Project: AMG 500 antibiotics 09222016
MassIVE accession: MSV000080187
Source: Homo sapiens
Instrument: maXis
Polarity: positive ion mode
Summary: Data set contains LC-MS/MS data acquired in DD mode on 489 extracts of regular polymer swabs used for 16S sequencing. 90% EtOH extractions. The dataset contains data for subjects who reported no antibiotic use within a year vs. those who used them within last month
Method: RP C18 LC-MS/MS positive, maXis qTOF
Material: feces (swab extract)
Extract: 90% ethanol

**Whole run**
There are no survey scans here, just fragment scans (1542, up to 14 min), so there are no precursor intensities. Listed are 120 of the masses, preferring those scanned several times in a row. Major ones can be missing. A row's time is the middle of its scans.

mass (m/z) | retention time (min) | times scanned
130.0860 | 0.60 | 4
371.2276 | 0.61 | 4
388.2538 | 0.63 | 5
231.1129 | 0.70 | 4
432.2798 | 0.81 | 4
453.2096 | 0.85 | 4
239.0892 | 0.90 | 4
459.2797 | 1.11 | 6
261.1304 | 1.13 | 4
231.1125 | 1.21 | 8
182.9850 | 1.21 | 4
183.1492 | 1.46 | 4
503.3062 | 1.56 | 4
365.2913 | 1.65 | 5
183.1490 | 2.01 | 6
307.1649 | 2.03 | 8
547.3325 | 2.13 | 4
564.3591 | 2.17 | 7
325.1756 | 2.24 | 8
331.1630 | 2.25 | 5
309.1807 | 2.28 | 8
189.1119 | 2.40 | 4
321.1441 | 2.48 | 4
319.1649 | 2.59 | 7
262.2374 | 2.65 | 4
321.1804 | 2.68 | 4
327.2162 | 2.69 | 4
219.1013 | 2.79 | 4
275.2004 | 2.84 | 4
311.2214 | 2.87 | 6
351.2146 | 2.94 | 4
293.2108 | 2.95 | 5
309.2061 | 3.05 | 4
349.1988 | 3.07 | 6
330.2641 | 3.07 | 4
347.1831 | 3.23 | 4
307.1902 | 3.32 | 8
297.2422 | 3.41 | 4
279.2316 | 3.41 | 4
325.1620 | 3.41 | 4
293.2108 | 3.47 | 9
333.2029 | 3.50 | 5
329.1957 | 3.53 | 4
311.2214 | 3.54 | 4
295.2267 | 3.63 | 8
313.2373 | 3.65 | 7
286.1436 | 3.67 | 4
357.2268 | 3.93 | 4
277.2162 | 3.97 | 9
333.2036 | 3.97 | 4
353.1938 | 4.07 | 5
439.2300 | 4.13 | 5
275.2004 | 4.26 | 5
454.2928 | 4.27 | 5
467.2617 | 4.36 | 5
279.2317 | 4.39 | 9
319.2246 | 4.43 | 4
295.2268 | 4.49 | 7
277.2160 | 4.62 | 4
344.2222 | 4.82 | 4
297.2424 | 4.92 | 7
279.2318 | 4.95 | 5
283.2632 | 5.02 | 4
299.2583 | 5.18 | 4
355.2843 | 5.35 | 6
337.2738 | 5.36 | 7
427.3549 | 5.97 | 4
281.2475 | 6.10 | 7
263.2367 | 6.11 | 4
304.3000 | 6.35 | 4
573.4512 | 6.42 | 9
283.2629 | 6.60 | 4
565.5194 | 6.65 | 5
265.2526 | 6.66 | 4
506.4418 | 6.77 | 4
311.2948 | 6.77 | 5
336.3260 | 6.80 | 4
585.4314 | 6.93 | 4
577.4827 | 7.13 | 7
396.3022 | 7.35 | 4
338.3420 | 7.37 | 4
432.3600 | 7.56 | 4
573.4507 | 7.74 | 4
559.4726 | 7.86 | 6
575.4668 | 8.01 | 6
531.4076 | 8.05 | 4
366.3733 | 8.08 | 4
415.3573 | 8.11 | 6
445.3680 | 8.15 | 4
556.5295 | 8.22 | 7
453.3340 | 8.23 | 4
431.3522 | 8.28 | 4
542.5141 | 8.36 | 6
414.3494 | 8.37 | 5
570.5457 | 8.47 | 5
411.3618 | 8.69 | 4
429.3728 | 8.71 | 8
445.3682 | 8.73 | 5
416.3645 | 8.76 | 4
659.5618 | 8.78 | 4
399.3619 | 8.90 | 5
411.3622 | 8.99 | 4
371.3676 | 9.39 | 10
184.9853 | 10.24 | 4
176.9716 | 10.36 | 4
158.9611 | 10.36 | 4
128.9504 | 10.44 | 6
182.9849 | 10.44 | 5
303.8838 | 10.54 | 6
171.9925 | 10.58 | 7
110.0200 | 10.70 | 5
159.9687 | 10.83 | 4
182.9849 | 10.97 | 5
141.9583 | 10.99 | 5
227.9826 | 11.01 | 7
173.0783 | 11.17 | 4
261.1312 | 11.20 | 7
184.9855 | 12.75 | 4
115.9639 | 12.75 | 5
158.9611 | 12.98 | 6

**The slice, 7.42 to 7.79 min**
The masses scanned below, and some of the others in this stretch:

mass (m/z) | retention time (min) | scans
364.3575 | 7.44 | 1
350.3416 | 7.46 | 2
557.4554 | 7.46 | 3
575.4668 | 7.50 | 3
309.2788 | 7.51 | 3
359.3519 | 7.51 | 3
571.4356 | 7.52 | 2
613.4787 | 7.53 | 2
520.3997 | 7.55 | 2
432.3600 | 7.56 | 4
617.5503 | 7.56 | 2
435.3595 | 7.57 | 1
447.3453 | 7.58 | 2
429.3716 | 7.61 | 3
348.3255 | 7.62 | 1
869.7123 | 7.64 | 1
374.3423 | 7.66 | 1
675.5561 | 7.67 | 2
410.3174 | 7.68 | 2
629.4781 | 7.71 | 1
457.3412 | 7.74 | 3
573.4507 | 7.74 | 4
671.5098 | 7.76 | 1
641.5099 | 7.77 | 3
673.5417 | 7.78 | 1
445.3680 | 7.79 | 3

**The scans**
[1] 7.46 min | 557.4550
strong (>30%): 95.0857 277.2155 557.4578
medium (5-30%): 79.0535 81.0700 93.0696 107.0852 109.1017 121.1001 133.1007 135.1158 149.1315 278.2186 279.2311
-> The ion is C36H61O4+.
Peak assignments:
  79.0535 C6H7+
  81.0700 C6H9+
  93.0696 C7H9+
  95.0857 C7H11+
  107.0852 C8H11+
  109.1017 C8H13+
  121.1001 C9H13+
  133.1007 C10H13+
  135.1158 C10H15+
  149.1315 C11H17+
  277.2155 C18H29O2+
  279.2311 C18H31O2+
  557.4578 C36H61O4+ (precursor)

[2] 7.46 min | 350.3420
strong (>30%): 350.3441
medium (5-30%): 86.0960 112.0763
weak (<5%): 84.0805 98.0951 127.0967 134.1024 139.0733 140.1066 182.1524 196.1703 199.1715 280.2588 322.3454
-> Neutral losses: CO to 322.3454. Fragments with one fitting formula: 140.1066 C8H14NO+, 86.0960 C5H12N+, 84.0805 C5H10N+. Commonly read as 86.0960 (leucine or isoleucine immonium), 84.0805 (lysine or pipecolate immonium), though other structures fit.

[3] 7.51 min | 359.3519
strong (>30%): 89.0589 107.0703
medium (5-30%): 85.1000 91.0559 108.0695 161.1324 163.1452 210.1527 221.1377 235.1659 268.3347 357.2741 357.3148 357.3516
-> Likely formula C22H46O3 ([M+H]+, ion C22H47O3+). A better scan would help confirm this.
Ranked candidates for C22H46O3 [M+H]+:
  2-(2-octadecoxyethoxy)ethanol, CCCCCCCCCCCCCCCCCCOCCOCCO, p=0.46
  2-[2-(16-methylheptadecoxy)ethoxy]ethanol, CC(C)CCCCCCCCCCCCCCCOCCOCCO, p=0.03
  2-methoxy-3-octadecoxypropan-1-ol, CCCCCCCCCCCCCCCCCCOCC(CO)OC, p=0.03
  other, p=0.48
Peak assignments:
  85.1000 C6H13+
  107.0703 C4H11O3+

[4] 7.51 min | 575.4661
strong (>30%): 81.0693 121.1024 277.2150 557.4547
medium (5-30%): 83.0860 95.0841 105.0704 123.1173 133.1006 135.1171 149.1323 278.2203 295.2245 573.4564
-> Ion formula probably C36H63O5+.
Peak assignments:
  81.0693 C6H9+
  83.0860 C6H11+
  105.0704 C8H9+
  123.1173 C9H15+
  133.1006 C10H13+
  135.1171 C10H15+
  149.1323 C11H17+
  277.2150 C18H29O2+
  557.4547 C36H61O4+ loss of H2O

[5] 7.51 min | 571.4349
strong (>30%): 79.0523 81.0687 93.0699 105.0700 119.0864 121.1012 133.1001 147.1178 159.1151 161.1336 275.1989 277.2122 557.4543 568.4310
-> Ion formula probably C36H59O5+.

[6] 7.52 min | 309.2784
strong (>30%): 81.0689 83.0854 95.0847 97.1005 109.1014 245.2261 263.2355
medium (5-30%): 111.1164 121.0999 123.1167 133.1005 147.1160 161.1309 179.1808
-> Likely formula C20H36O2 ([M+H]+, ion C20H37O2+). Likely class: Fatty Acyls.
Peak assignments:
  81.0689 C6H9+
  83.0854 C6H11+
  95.0847 C7H11+
  97.1005 C7H13+
  109.1014 C8H13+
  111.1164 C8H15+ loss of C12H22O2
  121.0999 C9H13+ loss of C11H24O2
  123.1167 C9H15+ loss of C11H22O2
  133.1005 C10H13+
  147.1160 C11H15+
  245.2261 C18H29+
  263.2355 C18H31O+ loss of C2H6O

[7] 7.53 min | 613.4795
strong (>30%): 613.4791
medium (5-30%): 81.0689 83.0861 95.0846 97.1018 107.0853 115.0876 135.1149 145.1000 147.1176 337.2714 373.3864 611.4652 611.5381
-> Fragments with one fitting formula: 107.0853 C8H11+, 95.0846 C7H11+.

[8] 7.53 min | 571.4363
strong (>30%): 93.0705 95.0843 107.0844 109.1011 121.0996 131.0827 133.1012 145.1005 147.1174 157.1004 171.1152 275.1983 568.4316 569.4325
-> Ion formula probably C36H59O5+.

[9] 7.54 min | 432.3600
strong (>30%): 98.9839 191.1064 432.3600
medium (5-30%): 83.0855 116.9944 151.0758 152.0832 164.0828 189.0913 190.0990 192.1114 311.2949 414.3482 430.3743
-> Neutral losses: H2O to 414.3482. Fragments with one fitting formula: 83.0855 C6H11+.

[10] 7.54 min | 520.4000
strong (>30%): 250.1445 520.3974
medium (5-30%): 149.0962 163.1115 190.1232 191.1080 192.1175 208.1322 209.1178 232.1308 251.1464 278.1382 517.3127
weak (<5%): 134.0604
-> Ion formula probably C31H54NO5+.

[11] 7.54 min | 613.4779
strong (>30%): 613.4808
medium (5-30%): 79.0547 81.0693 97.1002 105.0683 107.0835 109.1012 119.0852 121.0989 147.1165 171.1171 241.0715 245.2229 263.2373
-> Fragments with one fitting formula: 171.1171 C13H15+, 147.1165 C11H15+, 119.0852 C9H11+, 109.1012 C8H13+, 81.0693 C6H9+, 79.0547 C6H7+.

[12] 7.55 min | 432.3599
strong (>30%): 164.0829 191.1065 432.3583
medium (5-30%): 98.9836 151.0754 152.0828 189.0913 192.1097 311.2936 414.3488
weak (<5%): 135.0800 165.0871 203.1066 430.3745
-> Formula candidates: C24H51NO3P+ 0.15. Fragments with one fitting formula: 151.0754 C9H11O2+.

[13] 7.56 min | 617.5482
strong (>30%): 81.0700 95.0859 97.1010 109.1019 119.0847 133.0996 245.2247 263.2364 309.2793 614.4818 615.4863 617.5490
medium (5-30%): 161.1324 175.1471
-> Elutes with scan 6, and together they fit one molecule, C20H36O2, as [M+H]+ there and [2M+H]+ here. That would make the ion C40H73O4+.
Peak assignments:
  81.0700 C6H9+
  95.0859 C7H11+
  97.1010 C7H13+
  109.1019 C8H13+
  119.0847 C9H11+
  161.1324 C12H17+
  175.1471 C13H19+
  245.2247 C18H29+
  263.2364 C18H31O+
  309.2793 C20H37O2+
  617.5490 C40H73O4+ (precursor)

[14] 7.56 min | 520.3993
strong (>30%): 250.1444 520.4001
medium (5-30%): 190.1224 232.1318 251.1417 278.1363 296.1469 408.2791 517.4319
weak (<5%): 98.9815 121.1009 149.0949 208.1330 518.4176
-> Ion formula probably C31H54NO5+.

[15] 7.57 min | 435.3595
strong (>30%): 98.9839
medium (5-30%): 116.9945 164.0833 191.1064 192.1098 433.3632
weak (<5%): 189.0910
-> Likely formula C24H51O4P ([M+H]+, ion C24H52O4P+).
Peak assignments:
  98.9839 H4O4P+

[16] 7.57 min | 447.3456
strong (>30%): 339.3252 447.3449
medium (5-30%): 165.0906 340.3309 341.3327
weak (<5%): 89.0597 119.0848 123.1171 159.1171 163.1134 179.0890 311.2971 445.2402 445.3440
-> Ion formula probably C28H47O4+. A better scan would help confirm this.
Peak assignments:
  119.0848 C9H11+
  123.1171 C9H15+
  159.1171 C12H15+
  165.0906 C10H13O2+
  339.3252 C22H43O2+ loss of C6H4O2
  447.3449 C28H47O4+ (precursor)

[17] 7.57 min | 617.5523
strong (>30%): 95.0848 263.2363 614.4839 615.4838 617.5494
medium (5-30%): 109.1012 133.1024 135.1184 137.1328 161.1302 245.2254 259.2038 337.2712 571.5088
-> Comes out with scan 6, and together they fit one molecule, C20H36O2, as [M+H]+ there and [2M+H]+ here. The ion is then C40H73O4+.

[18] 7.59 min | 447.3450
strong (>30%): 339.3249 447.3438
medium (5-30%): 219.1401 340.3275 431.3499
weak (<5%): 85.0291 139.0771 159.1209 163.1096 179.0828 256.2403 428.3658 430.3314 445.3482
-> Ion formula probably C28H47O4+. A better scan would help confirm this.
Peak assignments:
  85.0291 C4H5O2+
  339.3249 C22H43O2+ loss of C6H4O2
  447.3438 C28H47O4+ (precursor)

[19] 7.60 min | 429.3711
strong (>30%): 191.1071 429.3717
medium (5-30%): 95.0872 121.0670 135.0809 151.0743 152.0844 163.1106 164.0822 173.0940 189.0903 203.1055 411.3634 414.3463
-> Ion formula probably C29H49O2+. A better scan would help confirm this.
Peak assignments:
  135.0809 C9H11O+
  151.0743 C9H11O2+
  163.1106 C11H15O+
  164.0822 C10H12O2+•
  189.0903 C12H13O2+
  191.1071 C12H15O2+
  203.1055 C13H15O2+
  414.3463 C28H46O2+•
  429.3717 C29H49O2+ (precursor)

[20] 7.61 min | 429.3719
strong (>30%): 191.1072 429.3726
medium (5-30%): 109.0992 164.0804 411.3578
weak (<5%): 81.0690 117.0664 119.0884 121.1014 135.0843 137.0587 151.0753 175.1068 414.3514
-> The ion is C29H49O2+.

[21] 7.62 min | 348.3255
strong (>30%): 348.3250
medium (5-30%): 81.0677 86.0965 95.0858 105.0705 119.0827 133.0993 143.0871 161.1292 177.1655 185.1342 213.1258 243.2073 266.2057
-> The ion is C23H42NO+. A better scan would help confirm this.

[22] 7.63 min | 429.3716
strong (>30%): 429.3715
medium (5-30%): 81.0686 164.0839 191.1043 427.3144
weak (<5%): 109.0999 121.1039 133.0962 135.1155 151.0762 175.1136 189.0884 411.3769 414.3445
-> Ion formula probably C29H49O2+. A better scan would help confirm this.

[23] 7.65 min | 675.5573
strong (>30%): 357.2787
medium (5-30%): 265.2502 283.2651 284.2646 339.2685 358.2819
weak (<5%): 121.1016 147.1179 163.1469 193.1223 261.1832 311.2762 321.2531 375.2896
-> Likely formula C42H74O6 ([M+H]+, ion C42H75O6+).
Ranked candidates for C42H74O6 [M+H]+:
  CCCCCCC(O)CCCCCCCCCCC(=O)OC1CCC2(C)C(CCC3C2CC(O)C2(C)C(C(C)CCC(=O)O)CCC32)C1 (in silico), p=0.08
  CCCCCCC(O)CCCCCCCCCCC(=O)OC1CCC2(C)C(C1)CC(O)C1C2CCC2(C)C(C(C)CCC(=O)O)CCC12 (in silico), p=0.06
  other, p=0.86
Peak assignments:
  193.1223 C12H17O2+
  339.2685 C24H35O+
  357.2787 C24H37O2+

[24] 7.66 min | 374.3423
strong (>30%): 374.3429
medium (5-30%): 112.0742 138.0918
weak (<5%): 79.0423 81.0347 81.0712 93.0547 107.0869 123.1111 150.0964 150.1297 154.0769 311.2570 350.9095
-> Fragments with one fitting formula: 93.0547 C3H9O3+.

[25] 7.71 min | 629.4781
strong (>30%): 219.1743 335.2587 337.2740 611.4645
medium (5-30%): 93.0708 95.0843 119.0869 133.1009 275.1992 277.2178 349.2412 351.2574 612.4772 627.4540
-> The ion is C39H65O6+.
Peak assignments:
  95.0843 C7H11+
  133.1009 C10H13+
  219.1743 C15H23O+
  275.1992 C18H27O2+
  335.2587 C21H35O3+
  337.2740 C21H37O3+
  611.4645 C39H63O5+ loss of H2O

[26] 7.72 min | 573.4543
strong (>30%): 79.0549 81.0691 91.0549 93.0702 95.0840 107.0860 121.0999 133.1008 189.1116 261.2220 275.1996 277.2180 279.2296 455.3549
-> Fragments with one fitting formula: 133.1008 C10H13+, 107.0860 C8H11+, 93.0702 C7H9+, 81.0691 C6H9+.

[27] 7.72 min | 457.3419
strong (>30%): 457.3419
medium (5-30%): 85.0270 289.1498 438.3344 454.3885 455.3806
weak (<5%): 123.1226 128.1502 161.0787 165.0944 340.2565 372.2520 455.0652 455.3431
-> Ion formula probably C24H51NaO4P+. This ion alone may not settle the call.

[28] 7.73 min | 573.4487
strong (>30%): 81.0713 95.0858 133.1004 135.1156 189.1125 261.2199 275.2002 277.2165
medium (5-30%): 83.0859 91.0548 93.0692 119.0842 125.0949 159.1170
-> Likely formula C36H60O5 ([M+H]+, ion C36H61O5+).
Peak assignments:
  83.0859 C6H11+
  91.0548 C7H7+
  93.0692 C7H9+
  95.0858 C7H11+
  125.0949 C8H13O+
  133.1004 C10H13+
  135.1156 C10H15+
  159.1170 C12H15+
  189.1125 C9H17O4+
  261.2199 C18H29O+
  275.2002 C18H27O2+
  277.2165 C18H29O2+

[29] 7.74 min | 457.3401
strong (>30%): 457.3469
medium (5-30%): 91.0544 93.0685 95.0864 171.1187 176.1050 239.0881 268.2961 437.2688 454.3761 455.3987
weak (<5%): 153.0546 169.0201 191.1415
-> Fragments with one fitting formula: 153.0546 C8H9O3+, 91.0544 C7H7+. Commonly read as 91.0544 (benzyl or tropylium), though other structures fit.

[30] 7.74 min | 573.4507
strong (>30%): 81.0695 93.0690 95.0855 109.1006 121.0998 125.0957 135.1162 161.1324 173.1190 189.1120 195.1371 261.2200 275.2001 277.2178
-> Likely formula C36H60O5 ([M+H]+, ion C36H61O5+).
Peak assignments:
  81.0695 C6H9+
  93.0690 C7H9+
  95.0855 C7H11+
  109.1006 C8H13+
  125.0957 C8H13O+
  135.1162 C10H15+
  161.1324 C12H17+
  189.1120 C9H17O4+
  195.1371 C12H19O2+
  261.2200 C18H29O+
  275.2001 C18H27O2+

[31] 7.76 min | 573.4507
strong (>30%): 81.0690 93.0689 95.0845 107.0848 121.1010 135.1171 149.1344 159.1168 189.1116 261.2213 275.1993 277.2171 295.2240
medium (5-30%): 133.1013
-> Likely formula C36H60O5 ([M+H]+, ion C36H61O5+).
Peak assignments:
  81.0690 C6H9+
  93.0689 C7H9+
  95.0845 C7H11+
  107.0848 C8H11+
  121.1010 C9H13+
  133.1013 C10H13+
  135.1171 C10H15+
  159.1168 C12H15+
  189.1116 C9H17O4+
  261.2213 C18H29O+
  275.1993 C18H27O2+

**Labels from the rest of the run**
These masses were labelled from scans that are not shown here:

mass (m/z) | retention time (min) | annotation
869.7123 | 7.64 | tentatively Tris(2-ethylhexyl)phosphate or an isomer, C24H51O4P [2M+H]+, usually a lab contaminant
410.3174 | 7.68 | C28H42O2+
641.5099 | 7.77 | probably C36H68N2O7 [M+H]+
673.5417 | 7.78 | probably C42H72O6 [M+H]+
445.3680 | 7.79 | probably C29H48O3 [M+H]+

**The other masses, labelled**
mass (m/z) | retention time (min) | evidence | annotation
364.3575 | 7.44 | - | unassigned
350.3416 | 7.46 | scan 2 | unassigned
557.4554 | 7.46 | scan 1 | C36H61O4+
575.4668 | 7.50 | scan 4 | tentatively C36H63O5+
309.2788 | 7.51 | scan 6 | probably C20H36O2 [M+H]+
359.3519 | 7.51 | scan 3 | probably C22H46O3 [M+H]+
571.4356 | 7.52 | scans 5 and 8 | tentatively C36H59O5+
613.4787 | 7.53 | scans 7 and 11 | unassigned
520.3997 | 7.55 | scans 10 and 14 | tentatively C31H54NO5+
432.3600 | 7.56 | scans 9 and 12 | unassigned
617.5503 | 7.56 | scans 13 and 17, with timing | probably [2M+H]+ of the molecule that gives 309.2788 (C20H36O2)
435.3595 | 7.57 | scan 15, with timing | probably [M+H]+ of the molecule that gives 869.7123 (tentatively Tris(2-ethylhexyl)phosphate or an isomer), usually a lab contaminant
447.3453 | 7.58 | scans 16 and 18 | tentatively C28H47O4+
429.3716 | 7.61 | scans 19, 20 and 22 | tentatively C29H49O2+
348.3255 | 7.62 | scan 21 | probably C23H42NO+
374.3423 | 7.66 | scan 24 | unassigned
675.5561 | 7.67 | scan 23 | probably C42H74O6 [M+H]+
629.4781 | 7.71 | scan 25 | C39H65O6+
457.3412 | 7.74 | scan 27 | tentatively C24H51NaO4P+
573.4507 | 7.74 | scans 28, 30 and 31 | probably C36H60O5 [M+H]+
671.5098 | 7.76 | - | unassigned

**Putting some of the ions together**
- At 7.51 min, 2 masses probably come from one molecule, C20H36O2: 309.2788 [M+H]+ and 617.5503 [2M+H]+.
- At 7.64 min, 2 masses probably come from one molecule, tentatively Tris(2-ethylhexyl)phosphate or an isomer (C24H51O4P), usually a lab contaminant: 869.7123 [2M+H]+ and 435.3595 [M+H]+.